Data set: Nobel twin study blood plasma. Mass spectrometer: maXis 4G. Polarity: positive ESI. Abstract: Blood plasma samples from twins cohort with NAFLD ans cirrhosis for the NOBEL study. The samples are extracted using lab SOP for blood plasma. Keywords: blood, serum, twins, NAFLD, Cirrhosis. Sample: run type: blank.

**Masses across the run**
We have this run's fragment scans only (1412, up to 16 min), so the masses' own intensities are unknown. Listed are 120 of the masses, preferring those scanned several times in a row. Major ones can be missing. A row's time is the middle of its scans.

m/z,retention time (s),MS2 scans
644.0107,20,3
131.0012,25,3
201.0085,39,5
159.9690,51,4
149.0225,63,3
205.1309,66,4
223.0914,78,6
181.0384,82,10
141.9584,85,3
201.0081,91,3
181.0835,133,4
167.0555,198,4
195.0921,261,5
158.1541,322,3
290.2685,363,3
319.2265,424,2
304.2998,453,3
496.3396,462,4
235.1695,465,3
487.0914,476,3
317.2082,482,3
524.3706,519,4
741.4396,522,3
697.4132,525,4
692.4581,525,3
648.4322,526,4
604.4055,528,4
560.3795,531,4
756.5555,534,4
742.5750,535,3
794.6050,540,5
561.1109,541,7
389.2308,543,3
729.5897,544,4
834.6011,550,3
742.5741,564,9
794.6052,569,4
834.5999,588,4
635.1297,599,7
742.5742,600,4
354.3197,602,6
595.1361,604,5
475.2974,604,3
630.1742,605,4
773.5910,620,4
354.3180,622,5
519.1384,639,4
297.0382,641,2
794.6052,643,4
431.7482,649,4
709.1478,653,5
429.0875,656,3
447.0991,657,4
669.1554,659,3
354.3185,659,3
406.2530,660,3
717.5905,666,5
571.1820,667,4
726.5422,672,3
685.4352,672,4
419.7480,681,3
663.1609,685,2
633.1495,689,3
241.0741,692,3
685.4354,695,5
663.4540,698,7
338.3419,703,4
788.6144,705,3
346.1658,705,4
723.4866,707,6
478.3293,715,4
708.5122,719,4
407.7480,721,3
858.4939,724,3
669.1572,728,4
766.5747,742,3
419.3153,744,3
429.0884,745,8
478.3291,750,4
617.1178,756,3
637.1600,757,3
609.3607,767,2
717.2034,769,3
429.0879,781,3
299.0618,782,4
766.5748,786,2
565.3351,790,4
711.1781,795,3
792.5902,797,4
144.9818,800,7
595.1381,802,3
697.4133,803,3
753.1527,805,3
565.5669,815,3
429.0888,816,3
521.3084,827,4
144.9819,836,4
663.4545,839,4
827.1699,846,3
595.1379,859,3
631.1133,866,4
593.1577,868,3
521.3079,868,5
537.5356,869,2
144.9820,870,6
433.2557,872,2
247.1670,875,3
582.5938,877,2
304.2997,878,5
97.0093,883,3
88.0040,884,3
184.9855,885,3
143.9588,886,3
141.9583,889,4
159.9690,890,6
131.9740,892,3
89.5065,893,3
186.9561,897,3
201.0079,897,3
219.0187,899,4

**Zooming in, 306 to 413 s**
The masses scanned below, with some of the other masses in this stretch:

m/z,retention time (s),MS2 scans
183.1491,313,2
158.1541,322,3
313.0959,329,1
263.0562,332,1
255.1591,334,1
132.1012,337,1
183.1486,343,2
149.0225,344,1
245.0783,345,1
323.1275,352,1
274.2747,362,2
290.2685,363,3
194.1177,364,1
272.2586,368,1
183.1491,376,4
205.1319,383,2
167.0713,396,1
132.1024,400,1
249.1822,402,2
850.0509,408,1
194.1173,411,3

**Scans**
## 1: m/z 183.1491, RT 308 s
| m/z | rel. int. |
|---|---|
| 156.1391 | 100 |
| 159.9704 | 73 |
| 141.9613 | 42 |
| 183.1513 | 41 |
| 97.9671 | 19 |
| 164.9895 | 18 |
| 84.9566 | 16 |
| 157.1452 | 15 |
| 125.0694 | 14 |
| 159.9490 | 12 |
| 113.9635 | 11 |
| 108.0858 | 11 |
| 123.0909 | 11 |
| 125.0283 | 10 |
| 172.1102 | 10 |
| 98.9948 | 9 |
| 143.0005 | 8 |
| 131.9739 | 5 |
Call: Likely formula C10H18N2O ([M+H]+, ion C10H19N2O+). Some main peaks are unassigned, so the spectrum may be mixed.

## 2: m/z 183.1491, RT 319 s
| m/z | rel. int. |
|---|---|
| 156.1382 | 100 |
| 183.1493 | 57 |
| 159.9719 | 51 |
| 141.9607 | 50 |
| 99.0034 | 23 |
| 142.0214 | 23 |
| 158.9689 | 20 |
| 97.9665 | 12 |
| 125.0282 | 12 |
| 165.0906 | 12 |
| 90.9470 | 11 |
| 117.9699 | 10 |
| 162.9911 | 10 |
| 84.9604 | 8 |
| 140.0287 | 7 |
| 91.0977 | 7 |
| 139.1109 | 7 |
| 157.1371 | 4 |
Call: Ion formula C10H19N2O+; adduct and structure open. A better scan would help confirm this. Some main peaks are unassigned, so the spectrum may be mixed.

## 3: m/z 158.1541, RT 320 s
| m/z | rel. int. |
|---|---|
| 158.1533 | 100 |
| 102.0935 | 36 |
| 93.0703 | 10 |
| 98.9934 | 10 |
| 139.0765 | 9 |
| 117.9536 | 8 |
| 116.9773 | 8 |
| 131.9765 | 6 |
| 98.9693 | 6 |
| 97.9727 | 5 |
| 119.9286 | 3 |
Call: Best ion formula, uncertain: C9H20NO+.

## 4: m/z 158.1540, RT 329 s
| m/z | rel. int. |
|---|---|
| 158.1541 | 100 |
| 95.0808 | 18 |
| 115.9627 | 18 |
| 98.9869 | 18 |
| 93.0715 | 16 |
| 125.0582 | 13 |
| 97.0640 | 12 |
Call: Best ion formula, uncertain: C9H20NO+.

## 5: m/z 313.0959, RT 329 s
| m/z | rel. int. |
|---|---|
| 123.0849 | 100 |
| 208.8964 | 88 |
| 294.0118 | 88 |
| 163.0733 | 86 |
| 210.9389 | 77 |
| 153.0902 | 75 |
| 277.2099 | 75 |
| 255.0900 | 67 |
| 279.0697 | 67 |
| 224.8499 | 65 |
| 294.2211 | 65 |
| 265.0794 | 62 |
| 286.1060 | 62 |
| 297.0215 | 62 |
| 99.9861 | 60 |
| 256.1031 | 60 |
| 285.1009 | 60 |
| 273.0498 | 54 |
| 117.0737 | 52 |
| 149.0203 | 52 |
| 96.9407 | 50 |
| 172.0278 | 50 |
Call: Losses from the precursor: CO to 285.1009. Formula: undetermined. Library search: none.

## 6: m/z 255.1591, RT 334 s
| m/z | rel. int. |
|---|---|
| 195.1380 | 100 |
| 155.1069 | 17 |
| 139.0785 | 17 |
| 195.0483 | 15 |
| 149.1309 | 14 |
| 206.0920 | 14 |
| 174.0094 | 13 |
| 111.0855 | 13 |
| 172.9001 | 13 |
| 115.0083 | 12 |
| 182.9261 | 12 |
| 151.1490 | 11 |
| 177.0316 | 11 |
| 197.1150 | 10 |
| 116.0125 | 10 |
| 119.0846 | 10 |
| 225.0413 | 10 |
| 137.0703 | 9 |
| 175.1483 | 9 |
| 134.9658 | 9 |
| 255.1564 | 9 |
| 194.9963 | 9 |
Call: Best ion formula, uncertain: C14H23O4+.

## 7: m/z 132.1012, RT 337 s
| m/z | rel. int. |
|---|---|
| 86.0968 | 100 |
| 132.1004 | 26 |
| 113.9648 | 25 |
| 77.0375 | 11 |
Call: Best ion formula, uncertain: C6H14NO2+. Likely class: Carboxylic acids and derivatives.
Assigned peaks: 86.0968: C5H12N+ (CH2O2 lost); 132.1004: C6H14NO2+ (precursor)

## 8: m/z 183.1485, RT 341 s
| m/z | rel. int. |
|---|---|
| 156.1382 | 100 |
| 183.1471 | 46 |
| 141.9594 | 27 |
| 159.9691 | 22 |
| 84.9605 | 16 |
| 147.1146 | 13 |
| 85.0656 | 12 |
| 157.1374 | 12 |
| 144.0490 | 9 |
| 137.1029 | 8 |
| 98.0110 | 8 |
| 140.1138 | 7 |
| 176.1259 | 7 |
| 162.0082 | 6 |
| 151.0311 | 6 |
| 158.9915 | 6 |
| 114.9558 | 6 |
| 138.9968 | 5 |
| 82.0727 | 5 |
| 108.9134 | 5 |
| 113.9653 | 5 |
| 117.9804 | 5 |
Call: Likely formula C10H18N2O ([M+H]+, ion C10H19N2O+). A better scan would help confirm this.
Assigned peaks: 85.0656: C5H9O+ (C5H10N2 lost); 156.1382: C9H18NO+ (HCN lost); 183.1471: C10H19N2O+ (precursor)

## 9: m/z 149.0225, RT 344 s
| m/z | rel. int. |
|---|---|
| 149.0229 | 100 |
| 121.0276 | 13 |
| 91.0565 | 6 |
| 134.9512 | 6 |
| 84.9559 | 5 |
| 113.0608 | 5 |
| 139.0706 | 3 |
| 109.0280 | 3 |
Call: Ion formula C8H5O3+; adduct and structure open. A better scan would help confirm this.

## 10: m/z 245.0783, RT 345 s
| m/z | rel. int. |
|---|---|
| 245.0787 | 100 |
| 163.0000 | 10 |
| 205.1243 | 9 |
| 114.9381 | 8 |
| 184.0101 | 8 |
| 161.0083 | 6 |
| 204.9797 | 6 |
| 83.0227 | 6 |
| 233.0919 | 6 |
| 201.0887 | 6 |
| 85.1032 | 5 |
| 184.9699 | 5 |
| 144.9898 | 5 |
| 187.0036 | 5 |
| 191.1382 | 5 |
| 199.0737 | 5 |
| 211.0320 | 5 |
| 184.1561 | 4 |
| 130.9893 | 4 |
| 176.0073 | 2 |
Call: Best ion formula, uncertain: C12H14NaO4+. A better scan would help confirm this.

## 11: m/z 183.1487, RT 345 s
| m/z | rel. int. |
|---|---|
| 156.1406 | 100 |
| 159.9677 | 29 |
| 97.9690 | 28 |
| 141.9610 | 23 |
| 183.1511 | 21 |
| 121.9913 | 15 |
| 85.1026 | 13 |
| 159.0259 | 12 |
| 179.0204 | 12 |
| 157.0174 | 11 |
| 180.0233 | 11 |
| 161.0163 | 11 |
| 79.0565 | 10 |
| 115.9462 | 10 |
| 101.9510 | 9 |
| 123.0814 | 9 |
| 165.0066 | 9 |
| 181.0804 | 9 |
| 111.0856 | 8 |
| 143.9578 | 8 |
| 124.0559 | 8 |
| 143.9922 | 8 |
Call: Ion formula C10H19N2O+; adduct and structure open. A better scan would help confirm this. Some main peaks are unassigned, so the spectrum may be mixed.

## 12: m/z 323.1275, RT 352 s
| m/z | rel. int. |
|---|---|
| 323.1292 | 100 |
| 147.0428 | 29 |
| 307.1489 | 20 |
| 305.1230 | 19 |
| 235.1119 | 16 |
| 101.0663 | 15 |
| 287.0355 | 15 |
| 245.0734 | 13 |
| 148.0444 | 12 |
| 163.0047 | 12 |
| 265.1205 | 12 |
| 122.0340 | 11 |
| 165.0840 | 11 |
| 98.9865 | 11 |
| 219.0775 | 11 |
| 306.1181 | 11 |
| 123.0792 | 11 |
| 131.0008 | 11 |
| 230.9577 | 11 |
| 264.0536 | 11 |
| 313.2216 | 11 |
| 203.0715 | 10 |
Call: Losses from the precursor: C3H9N to 264.0536. Formula: undetermined. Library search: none.

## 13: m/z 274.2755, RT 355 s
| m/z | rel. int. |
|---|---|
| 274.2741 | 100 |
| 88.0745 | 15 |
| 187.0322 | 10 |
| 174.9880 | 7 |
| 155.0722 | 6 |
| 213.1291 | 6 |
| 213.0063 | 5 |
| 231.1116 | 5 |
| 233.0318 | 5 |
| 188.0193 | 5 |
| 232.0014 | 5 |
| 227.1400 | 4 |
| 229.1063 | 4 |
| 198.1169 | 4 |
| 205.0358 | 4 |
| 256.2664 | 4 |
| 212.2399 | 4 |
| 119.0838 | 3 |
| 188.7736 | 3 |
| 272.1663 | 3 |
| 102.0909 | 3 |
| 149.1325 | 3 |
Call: Ion formula C16H36NO2+; adduct and structure open. A better scan would help confirm this.

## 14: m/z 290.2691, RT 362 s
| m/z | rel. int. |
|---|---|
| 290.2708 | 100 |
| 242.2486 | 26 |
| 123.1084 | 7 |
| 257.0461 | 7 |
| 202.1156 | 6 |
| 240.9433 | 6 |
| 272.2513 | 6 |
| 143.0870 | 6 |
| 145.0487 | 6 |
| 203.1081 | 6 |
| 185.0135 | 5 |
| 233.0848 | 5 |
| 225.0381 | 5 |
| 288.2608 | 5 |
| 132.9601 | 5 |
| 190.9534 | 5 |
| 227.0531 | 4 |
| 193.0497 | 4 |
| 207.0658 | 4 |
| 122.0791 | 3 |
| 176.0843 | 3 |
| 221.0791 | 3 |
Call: Best ion formula, uncertain: C16H36NO3+.

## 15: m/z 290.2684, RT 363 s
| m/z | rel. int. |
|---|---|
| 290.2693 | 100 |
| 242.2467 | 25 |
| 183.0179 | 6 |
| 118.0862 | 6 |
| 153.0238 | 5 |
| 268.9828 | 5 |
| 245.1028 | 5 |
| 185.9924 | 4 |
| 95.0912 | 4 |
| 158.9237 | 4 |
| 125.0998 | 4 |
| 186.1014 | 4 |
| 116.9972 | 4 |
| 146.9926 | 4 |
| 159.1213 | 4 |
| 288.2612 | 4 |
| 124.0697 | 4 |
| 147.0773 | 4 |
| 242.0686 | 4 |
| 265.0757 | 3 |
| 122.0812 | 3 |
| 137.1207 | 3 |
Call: Best ion formula, uncertain: C16H36NO3+.

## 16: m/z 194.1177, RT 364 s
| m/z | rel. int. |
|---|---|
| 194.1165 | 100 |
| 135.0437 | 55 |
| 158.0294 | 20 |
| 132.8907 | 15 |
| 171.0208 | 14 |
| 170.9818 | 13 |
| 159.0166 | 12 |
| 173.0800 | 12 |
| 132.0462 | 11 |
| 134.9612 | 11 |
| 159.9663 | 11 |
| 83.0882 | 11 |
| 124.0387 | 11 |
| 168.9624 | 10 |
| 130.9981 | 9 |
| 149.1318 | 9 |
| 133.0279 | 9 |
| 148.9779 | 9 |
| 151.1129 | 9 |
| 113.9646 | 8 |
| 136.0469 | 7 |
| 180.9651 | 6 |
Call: Best ion formula, uncertain: C11H16NO2+.

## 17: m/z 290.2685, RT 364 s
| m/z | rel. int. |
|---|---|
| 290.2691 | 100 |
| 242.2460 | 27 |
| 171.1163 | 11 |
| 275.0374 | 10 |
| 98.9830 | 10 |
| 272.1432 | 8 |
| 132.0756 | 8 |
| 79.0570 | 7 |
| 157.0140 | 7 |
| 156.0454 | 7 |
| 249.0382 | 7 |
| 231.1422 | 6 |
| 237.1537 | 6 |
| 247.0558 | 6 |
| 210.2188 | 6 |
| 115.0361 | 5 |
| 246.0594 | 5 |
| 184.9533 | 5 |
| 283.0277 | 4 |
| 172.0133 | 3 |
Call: Best ion formula, uncertain: C16H36NO3+. A better scan would help confirm this.

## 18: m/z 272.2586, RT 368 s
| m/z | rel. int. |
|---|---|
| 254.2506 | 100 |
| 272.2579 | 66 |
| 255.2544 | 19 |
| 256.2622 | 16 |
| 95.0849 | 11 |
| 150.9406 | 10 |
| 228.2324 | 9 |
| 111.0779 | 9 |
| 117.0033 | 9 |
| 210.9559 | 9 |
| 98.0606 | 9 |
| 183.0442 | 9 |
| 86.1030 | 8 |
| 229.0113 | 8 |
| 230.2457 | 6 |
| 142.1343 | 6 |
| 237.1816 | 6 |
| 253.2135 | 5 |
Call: Ion formula C16H34NO2+; adduct and structure open. A better scan would help confirm this.

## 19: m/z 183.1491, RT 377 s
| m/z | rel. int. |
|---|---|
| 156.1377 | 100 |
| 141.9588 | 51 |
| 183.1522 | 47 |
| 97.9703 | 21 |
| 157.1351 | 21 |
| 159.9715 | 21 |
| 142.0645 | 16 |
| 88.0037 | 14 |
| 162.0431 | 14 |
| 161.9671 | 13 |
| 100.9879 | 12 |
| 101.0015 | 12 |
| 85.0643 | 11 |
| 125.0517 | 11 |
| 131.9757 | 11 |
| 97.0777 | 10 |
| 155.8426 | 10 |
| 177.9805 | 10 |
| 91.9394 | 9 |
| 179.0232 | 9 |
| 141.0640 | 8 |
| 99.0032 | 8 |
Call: Best ion formula, uncertain: C10H19N2O+. Some main peaks are unassigned, so the spectrum may be mixed.

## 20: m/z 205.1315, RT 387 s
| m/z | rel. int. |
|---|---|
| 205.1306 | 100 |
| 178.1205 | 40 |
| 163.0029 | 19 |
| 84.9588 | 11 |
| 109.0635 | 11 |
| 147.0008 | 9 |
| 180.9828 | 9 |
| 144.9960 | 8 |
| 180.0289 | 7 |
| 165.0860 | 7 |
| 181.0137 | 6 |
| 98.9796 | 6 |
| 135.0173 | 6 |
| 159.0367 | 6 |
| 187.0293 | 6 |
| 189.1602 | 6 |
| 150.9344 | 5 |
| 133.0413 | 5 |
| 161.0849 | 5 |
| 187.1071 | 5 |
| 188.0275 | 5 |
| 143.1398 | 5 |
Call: Ion formula C10H18N2NaO+; adduct and structure open. Another ion of the same compound would help confirm this.

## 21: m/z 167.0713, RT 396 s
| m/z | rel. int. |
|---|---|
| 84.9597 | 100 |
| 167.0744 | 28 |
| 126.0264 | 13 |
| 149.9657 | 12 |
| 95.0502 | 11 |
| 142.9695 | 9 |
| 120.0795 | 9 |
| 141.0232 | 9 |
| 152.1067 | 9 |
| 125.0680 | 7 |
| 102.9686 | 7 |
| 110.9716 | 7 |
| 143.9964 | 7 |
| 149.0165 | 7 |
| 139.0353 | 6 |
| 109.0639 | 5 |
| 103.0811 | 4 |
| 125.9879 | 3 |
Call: Best ion formula, uncertain: C9H11O3+. A better scan would help confirm this. Some main peaks are unassigned, so the spectrum may be mixed.

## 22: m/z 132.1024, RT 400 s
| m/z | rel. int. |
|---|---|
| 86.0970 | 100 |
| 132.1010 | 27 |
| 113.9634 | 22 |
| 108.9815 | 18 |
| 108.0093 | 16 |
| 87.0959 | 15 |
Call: Likely formula C6H13NO2 ([M+H]+, ion C6H14NO2+). Likely class: Carboxylic acids and derivatives.
Structure candidates for C6H13NO2 [M+H]+, most likely first: Leucine, CC(C)CC(N)C(=O)O 0.26; Isoleucine, CCC(C)C(N)C(=O)O 0.04; none of these 0.70
Assigned peaks: 86.0970: C5H12N+ (CH2O2 lost); 132.1010: C6H14NO2+ (precursor)

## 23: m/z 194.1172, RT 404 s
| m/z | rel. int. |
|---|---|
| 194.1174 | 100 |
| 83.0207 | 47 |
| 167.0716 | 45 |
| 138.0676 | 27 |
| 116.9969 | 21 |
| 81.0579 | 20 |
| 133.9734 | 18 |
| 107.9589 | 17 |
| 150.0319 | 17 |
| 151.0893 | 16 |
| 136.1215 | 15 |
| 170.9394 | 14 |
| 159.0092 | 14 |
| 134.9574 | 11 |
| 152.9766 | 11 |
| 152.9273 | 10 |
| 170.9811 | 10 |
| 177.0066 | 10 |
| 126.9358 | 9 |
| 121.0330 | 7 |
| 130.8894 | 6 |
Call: Best ion formula, uncertain: C11H16NO2+. A better scan would help confirm this. Some main peaks are unassigned, so the spectrum may be mixed.

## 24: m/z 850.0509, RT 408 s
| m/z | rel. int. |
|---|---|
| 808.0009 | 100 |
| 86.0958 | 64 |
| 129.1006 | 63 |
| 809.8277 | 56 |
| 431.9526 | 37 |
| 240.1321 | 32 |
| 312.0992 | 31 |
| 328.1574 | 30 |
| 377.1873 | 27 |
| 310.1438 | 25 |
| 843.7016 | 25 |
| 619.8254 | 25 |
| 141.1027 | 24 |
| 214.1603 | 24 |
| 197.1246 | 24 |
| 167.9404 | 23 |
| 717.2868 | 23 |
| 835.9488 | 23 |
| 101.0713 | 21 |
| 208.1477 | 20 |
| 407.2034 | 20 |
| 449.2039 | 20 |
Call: Losses from the precursor: C3H6 to 808.0009. Formula: undetermined. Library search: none.

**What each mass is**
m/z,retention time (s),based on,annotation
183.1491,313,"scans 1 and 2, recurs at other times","probably C10H18N2O [M+H]+ (the spectrum may be mixed) (perhaps background, or a peak's tail)"
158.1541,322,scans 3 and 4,tentatively C9H20NO+
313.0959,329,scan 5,unknown
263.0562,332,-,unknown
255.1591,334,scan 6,tentatively C14H23O4+
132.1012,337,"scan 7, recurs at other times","tentatively C6H14NO2+ (perhaps background, or a peak's tail)"
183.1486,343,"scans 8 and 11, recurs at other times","probably C10H18N2O [M+H]+ (perhaps background, or a peak's tail)"
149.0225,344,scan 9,probably C8H5O3+
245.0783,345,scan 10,tentatively C12H14NaO4+
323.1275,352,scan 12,unknown
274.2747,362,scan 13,probably C16H36NO2+
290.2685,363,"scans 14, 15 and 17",tentatively C16H36NO3+
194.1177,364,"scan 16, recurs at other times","tentatively C11H16NO2+ (perhaps background, or a peak's tail)"
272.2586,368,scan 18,probably C16H34NO2+
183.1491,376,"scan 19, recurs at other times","tentatively C10H19N2O+ (the spectrum may be mixed) (perhaps background, or a peak's tail)"
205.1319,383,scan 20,probably C10H18N2NaO+
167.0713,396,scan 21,tentatively C9H11O3+ (the spectrum may be mixed)
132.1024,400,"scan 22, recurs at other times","probably C6H13NO2 [M+H]+ (perhaps background, or a peak's tail)"
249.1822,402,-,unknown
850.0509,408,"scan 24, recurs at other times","unknown (perhaps background, or a peak's tail)"
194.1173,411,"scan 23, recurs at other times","tentatively C11H16NO2+ (the spectrum may be mixed) (perhaps background, or a peak's tail)"